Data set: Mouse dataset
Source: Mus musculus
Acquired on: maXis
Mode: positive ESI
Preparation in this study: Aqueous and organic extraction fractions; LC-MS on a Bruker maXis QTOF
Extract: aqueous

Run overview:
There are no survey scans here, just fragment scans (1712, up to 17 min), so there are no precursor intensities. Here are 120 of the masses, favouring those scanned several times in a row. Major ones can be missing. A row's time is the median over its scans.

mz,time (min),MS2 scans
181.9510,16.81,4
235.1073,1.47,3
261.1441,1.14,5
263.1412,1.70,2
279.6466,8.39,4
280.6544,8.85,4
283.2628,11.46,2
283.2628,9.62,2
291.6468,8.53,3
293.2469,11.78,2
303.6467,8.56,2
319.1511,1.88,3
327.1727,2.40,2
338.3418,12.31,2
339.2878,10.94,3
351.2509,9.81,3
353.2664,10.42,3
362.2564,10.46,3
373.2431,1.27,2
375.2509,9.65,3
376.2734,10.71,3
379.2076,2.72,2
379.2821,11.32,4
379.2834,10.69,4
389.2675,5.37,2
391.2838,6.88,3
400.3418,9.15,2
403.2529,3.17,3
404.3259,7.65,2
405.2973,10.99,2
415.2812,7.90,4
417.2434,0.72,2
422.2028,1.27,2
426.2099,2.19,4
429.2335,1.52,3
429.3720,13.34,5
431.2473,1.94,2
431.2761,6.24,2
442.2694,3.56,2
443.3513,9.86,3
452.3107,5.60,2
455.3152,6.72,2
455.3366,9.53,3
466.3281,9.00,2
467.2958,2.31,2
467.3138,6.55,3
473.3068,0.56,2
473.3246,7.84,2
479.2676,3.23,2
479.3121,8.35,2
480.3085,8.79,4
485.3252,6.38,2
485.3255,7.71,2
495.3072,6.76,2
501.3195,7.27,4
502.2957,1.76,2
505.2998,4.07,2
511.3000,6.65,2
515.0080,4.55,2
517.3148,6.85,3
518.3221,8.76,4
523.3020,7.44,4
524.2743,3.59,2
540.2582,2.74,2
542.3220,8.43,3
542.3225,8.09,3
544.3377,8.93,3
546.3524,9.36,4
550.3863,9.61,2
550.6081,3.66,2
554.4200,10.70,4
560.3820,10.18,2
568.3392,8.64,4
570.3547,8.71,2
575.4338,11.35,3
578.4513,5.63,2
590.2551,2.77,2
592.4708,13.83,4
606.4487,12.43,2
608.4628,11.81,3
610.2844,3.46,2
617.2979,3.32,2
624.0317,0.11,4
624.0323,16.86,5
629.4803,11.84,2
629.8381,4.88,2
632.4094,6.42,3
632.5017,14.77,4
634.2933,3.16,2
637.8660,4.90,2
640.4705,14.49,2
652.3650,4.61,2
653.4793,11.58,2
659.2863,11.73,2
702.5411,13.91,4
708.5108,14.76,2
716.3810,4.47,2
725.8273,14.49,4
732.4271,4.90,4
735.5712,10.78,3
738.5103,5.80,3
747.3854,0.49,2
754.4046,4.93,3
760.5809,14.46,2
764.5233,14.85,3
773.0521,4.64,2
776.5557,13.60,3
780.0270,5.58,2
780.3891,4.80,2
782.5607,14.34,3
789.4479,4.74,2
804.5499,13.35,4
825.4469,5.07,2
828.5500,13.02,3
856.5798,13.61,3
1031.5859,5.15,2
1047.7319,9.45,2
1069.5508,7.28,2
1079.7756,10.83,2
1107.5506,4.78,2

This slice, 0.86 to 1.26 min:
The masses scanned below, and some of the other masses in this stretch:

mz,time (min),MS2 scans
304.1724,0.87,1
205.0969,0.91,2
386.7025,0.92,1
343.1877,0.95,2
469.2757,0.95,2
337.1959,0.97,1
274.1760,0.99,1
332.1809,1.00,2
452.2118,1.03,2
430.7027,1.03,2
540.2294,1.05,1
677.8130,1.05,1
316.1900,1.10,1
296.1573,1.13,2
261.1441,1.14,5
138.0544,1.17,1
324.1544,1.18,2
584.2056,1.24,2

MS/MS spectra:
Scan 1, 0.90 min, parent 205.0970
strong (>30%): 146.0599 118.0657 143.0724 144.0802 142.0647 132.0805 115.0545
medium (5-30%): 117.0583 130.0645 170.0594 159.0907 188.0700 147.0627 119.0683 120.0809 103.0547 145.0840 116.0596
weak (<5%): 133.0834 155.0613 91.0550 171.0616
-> [M+H]+ of Tryptophan (C11H12N2O2); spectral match. NC(Cc1c[nH]c2ccccc12)C(=O)O.
Peaks:
  m/z 188.0700 C11H10NO2+ loss of NH3
  m/z 170.0594 C11H8NO+ loss of H2O + NH3
  m/z 159.0907 C10H11N2+ tryptophan immonium
  m/z 146.0599 C9H8NO+ loss of C2H5NO
  m/z 144.0802 C10H10N+ loss of CH3NO2
  m/z 143.0724 C10H9N+•
  m/z 142.0647 C10H8N+ loss of CH5NO2
  m/z 132.0805 C9H10N+ from *Cc1c[nH]c2ccccc12
  m/z 130.0645 C9H8N+ indolylmethyl (quinolinium)
  m/z 118.0657 C8H8N+ from *c1c[nH]c2ccccc12
  m/z 117.0583 C8H7N+•
  m/z 115.0545 C9H7+ loss of C2H6N2O2
  m/z 91.0550 C7H7+ loss of C4H6N2O2

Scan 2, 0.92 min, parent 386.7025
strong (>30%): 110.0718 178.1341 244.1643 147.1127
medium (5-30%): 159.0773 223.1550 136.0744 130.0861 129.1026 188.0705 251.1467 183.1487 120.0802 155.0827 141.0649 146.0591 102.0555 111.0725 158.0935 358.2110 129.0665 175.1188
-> Fragments with one fitting formula: 120.0802 C8H10N+, 102.0555 C4H8NO2+.

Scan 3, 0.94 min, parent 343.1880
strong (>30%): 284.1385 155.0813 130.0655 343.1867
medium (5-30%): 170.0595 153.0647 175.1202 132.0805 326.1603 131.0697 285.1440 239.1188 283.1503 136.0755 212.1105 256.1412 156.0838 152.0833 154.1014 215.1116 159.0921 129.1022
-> [M+H]+ of C17H22N6O2; a weak lead is NC(N)=NCCCC1NC(=O)C(Cc2c[nH]c3ccccc23)NC1=O or something close to it. Estimated probability 0.52.
Peaks:
  m/z 343.1867 precursor
  m/z 326.1603 C17H20N5O2+ loss of NH3
  m/z 284.1385 C16H18N3O2+ loss of CH5N3
  m/z 239.1188 C15H15N2O+ loss of C2H8N4O
  m/z 170.0595 C11H8NO+ loss of C6H15N5O
  m/z 159.0921 C10H11N2+ loss of C7H12N4O2
  m/z 155.0813 C7H11N2O2+ loss of C10H12N4
  m/z 136.0755 C8H10NO+
  m/z 132.0805 C9H10N+
  m/z 130.0655 C9H8N+
  m/z 129.1022 C6H13N2O+

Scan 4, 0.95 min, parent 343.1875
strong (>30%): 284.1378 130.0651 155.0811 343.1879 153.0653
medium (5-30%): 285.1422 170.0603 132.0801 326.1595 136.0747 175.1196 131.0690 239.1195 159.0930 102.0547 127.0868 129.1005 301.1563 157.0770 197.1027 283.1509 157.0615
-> [M+H]+ of C17H22N6O2; a weak lead is NC(N)=NCCCC1NC(=O)C(Cc2c[nH]c3ccccc23)NC1=O or something close to it. Estimated probability 0.52. Class: Indoles and derivatives.
Peaks:
  m/z 343.1879 precursor
  m/z 326.1595 C17H20N5O2+ loss of NH3
  m/z 197.1027 C8H13N4O2+ loss of C9H10N2
  m/z 175.1196 C6H15N4O2+ loss of C11H8N2
  m/z 170.0603 C11H8NO+ loss of C6H15N5O
  m/z 157.0770 C10H9N2+ loss of C7H14N4O2
  m/z 155.0811 C7H11N2O2+ loss of C10H12N4
  m/z 153.0653 C7H9N2O2+ loss of C10H14N4
  m/z 136.0747 C8H10NO+
  m/z 132.0801 C9H10N+
  m/z 130.0651 C9H8N+
  m/z 127.0868 C6H11N2O+
  m/z 102.0547 C4H8NO2+

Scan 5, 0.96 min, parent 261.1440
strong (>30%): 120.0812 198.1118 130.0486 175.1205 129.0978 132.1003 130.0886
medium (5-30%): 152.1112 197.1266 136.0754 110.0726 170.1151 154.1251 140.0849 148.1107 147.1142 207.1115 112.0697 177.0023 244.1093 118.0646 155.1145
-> Tentative composition C11H21N2O5+. A better scan would help confirm this.

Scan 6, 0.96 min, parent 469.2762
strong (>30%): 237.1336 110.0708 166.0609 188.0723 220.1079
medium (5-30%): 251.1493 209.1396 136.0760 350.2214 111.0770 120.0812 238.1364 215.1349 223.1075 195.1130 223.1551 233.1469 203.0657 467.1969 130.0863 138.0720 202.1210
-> Tentative composition C21H37N6O6+. Estimated probability 0.66.
Peaks:
  m/z 223.1075 C11H15N2O3+
  m/z 220.1079 C11H14N3O2+
  m/z 203.0657 C7H11N2O5+
  m/z 195.1130 C10H15N2O2+
  m/z 166.0609 C7H8N3O2+
  m/z 136.0760 C8H10NO+
  m/z 130.0863 C6H12NO2+
  m/z 120.0812 C8H10N+
  m/z 110.0708 C5H8N3+

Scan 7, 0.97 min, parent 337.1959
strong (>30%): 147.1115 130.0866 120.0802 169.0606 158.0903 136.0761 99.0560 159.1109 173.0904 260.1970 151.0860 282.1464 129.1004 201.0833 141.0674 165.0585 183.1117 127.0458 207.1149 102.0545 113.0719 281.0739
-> Fragments with one fitting formula: 147.1115 C6H15N2O2+, 136.0761 C8H10NO+, 120.0802 C8H10N+, 113.0719 C5H9N2O+, 102.0545 C4H8NO2+, 99.0560 C4H7N2O+. Ranked ion formulas (unconfirmed): C14H29N2O7+, score 0.10.

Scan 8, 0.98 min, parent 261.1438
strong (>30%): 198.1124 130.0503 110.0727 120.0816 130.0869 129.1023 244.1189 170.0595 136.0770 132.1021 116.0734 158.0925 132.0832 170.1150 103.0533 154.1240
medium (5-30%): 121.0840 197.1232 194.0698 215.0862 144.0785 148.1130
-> Tentative composition C11H21N2O5+. A better scan would help confirm this. Estimated probability 0.80.
Peaks:
  m/z 244.1189 C11H18NO5+ loss of NH3
  m/z 198.1124 C10H16NO3+ loss of CH5NO2
  m/z 148.1130 C10H14N+
  m/z 132.1021 C6H14NO2+ loss of C5H7NO3
  m/z 130.0869 C6H12NO2+ loss of C5H9NO3
  m/z 130.0503 C5H8NO3+ loss of C6H13NO2
  m/z 129.1023 C6H13N2O+ loss of C5H8O4
  m/z 120.0816 C8H10N+
  m/z 103.0533 C8H7+

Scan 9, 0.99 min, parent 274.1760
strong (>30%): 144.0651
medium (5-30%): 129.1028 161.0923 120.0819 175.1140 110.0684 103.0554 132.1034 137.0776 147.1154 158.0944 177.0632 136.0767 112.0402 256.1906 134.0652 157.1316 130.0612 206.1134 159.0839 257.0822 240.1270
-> Fragments with one fitting formula: 144.0651 C6H10NO3+, 129.1028 C6H13N2O+, 112.0402 C5H6NO2+. Ranked ion formulas (unconfirmed): C12H24N3O4+, score 0.12.

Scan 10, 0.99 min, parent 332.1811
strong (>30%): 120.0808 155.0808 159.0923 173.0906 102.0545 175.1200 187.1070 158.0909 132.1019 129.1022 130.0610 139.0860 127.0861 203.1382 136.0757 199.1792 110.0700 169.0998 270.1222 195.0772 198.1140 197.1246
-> Tentative composition C14H26N3O6+. Estimated probability 0.52.
Peaks:
  m/z 270.1222 C12H18N2O5+•
  m/z 203.1382 C9H19N2O3+ loss of C5H7NO3
  m/z 199.1792 C11H23N2O+ loss of C3H3NO5
  m/z 198.1140 C13H14N2+•
  m/z 187.1070 C8H15N2O3+ loss of C6H11NO3
  m/z 169.0998 C13H13+
  m/z 159.0923 C10H11N2+
  m/z 155.0808 C7H11N2O2+ loss of C7H15NO4
  m/z 139.0860 C7H11N2O+ loss of C7H15NO5
  m/z 136.0757 C8H10NO+ loss of C6H16N2O5
  m/z 132.1019 C6H14NO2+
  m/z 130.0610 C4H8N3O2+
  m/z 129.1022 C6H13N2O+
  m/z 127.0861 C6H11N2O+
  m/z 120.0808 C8H10N+
  m/z 110.0700 C5H8N3+
  m/z 102.0545 C4H8NO2+

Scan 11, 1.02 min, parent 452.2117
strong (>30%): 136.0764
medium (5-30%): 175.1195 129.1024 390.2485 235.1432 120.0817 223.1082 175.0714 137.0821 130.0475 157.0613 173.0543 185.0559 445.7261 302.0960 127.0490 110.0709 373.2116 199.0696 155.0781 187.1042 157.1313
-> Fragments with one fitting formula: 173.0543 C6H9N2O4+, 136.0764 C8H10NO+, 120.0817 C8H10N+.

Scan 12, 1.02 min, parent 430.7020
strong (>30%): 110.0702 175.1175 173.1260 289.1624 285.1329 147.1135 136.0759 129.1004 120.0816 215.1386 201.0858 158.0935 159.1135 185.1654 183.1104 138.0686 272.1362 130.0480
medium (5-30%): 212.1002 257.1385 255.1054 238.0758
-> Fragments with one fitting formula: 120.0816 C8H10N+.

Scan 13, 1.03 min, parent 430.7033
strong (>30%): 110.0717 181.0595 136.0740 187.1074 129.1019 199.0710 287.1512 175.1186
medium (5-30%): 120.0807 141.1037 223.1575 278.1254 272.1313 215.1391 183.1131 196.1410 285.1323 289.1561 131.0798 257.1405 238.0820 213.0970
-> Fragments with one fitting formula: 120.0807 C8H10N+.

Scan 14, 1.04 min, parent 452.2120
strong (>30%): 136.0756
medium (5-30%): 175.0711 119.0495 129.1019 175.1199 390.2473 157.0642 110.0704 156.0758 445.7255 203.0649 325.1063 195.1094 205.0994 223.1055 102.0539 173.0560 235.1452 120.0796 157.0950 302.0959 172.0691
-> Fragments with one fitting formula: 102.0539 C4H8NO2+.

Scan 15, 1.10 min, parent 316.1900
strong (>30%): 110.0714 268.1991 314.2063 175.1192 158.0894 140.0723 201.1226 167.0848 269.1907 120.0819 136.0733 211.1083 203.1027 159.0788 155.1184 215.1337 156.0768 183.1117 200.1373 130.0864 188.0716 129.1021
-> Tentative composition C19H26NO3+. Some main peaks are unassigned, so the spectrum may be mixed.

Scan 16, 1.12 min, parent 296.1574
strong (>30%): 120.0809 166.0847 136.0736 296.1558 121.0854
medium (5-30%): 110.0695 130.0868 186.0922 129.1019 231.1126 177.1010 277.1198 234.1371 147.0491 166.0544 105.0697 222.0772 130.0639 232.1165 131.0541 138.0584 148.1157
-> Fragments with one fitting formula: 130.0868 C6H12NO2+.

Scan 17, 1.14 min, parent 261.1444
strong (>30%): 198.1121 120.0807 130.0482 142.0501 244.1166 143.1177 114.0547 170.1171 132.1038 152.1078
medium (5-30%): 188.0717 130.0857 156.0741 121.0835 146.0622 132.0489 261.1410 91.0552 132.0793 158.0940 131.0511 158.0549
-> Ion C11H21N2O5+, likely [M+H]+ of C11H20N2O5; structure open. Estimated probability 0.73. Class: Carboxylic acids and derivatives.
Ranked candidates for C11H20N2O5 [M+H]+:
  10% gamma-Glu-Ile, CCC(C)C(NC(=O)CCC(N)C(=O)O)C(=O)O
  7% 2-[[(4S)-4-amino-4-carboxybutanoyl]amino]hexanoic acid, CCCCC(NC(=O)CCC(N)C(=O)O)C(=O)O
  4% gamma-Glutamylleucine, CC(C)CC(NC(=O)CCC(N)C(=O)O)C(=O)O
  79% none of these
Peaks:
  m/z 244.1166 C11H18NO5+ loss of NH3
  m/z 198.1121 C10H16NO3+ loss of CH5NO2
  m/z 170.1171 C9H16NO2+ loss of C2H5NO3
  m/z 152.1078 C9H14NO+ loss of C2H7NO4
  m/z 143.1177 C7H15N2O+ loss of C4H6O4
  m/z 142.0501 C6H8NO3+ loss of C5H13NO2
  m/z 130.0857 C6H12NO2+ loss of C5H9NO3
  m/z 120.0807 C8H10N+
  m/z 114.0547 C5H8NO2+ loss of C6H13NO3
  m/z 91.0552 C7H7+

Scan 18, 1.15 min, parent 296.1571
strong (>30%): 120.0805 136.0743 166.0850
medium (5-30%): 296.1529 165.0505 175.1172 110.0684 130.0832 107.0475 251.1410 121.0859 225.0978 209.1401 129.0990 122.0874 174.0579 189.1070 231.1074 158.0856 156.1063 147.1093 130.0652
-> Not annotated.

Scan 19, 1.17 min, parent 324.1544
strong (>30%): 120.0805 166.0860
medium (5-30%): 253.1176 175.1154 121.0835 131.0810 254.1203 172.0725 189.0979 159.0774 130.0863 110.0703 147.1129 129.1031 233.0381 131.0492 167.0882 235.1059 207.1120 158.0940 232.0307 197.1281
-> Likely Ala-Ser-Phe, CC(N)C(=O)NC(CO)C(=O)NC(Cc1ccccc1)C(=O)O or a close isomer (C15H21N3O5, [M+H]+). Estimated probability 0.73.
Peaks:
  m/z 253.1176 C12H17N2O4+ loss of C3H5NO
  m/z 235.1059 C12H15N2O3+ loss of C3H7NO2
  m/z 207.1120 C11H15N2O2+ loss of C4H7NO3
  m/z 197.1281 C10H17N2O2+ loss of C5H5NO3
  m/z 172.0725 C6H10N3O3+ loss of C9H12O2
  m/z 166.0860 C9H12NO2+ loss of C6H10N2O3
  m/z 159.0774 C6H11N2O3+ loss of C9H11NO2
  m/z 147.1129 C6H15N2O2+ loss of C9H7NO3
  m/z 131.0810 C5H11N2O2+ loss of C10H11NO3
  m/z 131.0492 C9H7O+ loss of C6H15N3O4
  m/z 130.0863 C6H12NO2+ loss of C9H10N2O3
  m/z 129.1031 C6H13N2O+ loss of C9H9NO4
  m/z 120.0805 C8H10N+
  m/z 110.0703 C5H8N3+

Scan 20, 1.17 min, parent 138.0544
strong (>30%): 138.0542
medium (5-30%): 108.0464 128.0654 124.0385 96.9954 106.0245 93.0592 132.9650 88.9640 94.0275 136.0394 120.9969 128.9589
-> Tentative composition C7H8NO2+.

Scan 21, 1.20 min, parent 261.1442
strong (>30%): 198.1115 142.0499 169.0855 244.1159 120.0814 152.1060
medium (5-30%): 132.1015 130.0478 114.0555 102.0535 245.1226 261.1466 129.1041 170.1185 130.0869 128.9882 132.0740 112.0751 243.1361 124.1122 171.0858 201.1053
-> Likely CC(C)CC(NC(CCC(N)=O)C(=O)O)C(=O)O or a close isomer (C11H20N2O5, [M+H]+). Estimated probability 0.78. Class: Carboxylic acids and derivatives.
Peaks:
  m/z 261.1466 precursor
  m/z 198.1115 C10H16NO3+ loss of CH5NO2
  m/z 170.1185 C9H16NO2+ loss of C2H5NO3
  m/z 169.0855 C9H13O3+ loss of C2H8N2O2
  m/z 152.1060 C9H14NO+ loss of C2H7NO4
  m/z 142.0499 C6H8NO3+ loss of C5H13NO2
  m/z 132.1015 C6H14NO2+ loss of C5H7NO3
  m/z 130.0869 C6H12NO2+ loss of C5H9NO3
  m/z 124.1122 C8H14N+ loss of C3H7NO5
  m/z 120.0814 C8H10N+
  m/z 114.0555 C5H8NO2+ loss of C6H13NO3
  m/z 112.0751 C6H10NO+ loss of C5H11NO4

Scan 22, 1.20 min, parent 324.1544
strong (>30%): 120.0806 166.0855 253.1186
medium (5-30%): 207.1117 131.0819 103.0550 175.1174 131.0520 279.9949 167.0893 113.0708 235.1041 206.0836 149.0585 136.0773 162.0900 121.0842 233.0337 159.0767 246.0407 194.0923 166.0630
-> Likely Ala-Ser-Phe, CC(N)C(=O)NC(CO)C(=O)NC(Cc1ccccc1)C(=O)O or a close isomer (C15H21N3O5, [M+H]+). Estimated probability 0.74.
Peaks:
  m/z 253.1186 C12H17N2O4+ loss of C3H5NO
  m/z 207.1117 C11H15N2O2+ loss of C4H7NO3
  m/z 194.0923 C9H12N3O2+ loss of C6H10O3
  m/z 166.0855 C9H12NO2+ loss of C6H10N2O3
  m/z 162.0900 C10H12NO+ loss of C5H10N2O4
  m/z 159.0767 C6H11N2O3+ loss of C9H11NO2
  m/z 131.0819 C5H11N2O2+ loss of C10H11NO3
  m/z 120.0806 C8H10N+
  m/z 113.0708 C5H9N2O+
  m/z 103.0550 C8H7+

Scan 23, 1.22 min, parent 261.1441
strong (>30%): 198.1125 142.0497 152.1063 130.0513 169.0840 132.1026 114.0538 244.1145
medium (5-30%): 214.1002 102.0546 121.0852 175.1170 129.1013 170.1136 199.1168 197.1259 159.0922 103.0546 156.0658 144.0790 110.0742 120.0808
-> Ion C11H21N2O5+, likely [M+H]+ of C11H20N2O5; structure open. Estimated probability 0.78. Class: Carboxylic acids and derivatives.
Ranked candidates for C11H20N2O5 [M+H]+:
  5% gamma-Glu-Ile, CCC(C)C(NC(=O)CCC(N)C(=O)O)C(=O)O
  4% 2-[[(4S)-4-amino-4-carboxybutanoyl]amino]hexanoic acid, CCCCC(NC(=O)CCC(N)C(=O)O)C(=O)O
  3% gamma-Glutamylleucine, CC(C)CC(NC(=O)CCC(N)C(=O)O)C(=O)O
  88% none of these
Peaks:
  m/z 198.1125 C10H16NO3+ loss of CH5NO2
  m/z 159.0922 C10H11N2+
  m/z 156.0658 C7H10NO3+ loss of C4H11NO2
  m/z 152.1063 C9H14NO+ loss of C2H7NO4
  m/z 142.0497 C6H8NO3+ loss of C5H13NO2
  m/z 132.1026 C6H14NO2+ loss of C5H7NO3
  m/z 130.0513 C8H6N2+•
  m/z 129.1013 C6H13N2O+ loss of C5H8O4
  m/z 121.0852 C5H13O3+ loss of C6H8N2O2
  m/z 120.0808 C8H10N+
  m/z 114.0538 C5H8NO2+ loss of C6H13NO3
  m/z 103.0546 C8H7+
  m/z 102.0546 C4H8NO2+ loss of C7H13NO3

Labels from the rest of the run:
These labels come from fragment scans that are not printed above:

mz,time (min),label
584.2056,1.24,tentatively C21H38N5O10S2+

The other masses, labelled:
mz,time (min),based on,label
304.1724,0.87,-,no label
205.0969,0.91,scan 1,"putatively Tryptophan, C11H12N2O2 [M+H]+"
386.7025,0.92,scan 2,no label
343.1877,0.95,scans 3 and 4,"tentatively NC(N)=NCCCC1NC(=O)C(Cc2c[nH]c3ccccc23)NC1=O or an isomer, C17H22N6O2 [M+H]+"
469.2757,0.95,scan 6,tentatively C21H37N6O6+
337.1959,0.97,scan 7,no label
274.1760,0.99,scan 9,no label
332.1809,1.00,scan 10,tentatively C14H26N3O6+
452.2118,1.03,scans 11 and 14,no label
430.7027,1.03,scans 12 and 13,no label
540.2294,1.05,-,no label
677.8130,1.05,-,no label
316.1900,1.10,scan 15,tentatively C19H26NO3+ (the spectrum may be mixed)
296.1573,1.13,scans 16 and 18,no label
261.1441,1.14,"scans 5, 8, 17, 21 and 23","likely CC(C)CC(NC(CCC(N)=O)C(=O)O)C(=O)O or an isomer, C11H20N2O5 [M+H]+"
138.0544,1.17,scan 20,tentatively C7H8NO2+
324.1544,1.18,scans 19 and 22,"likely Ala-Ser-Phe or an isomer, C15H21N3O5 [M+H]+"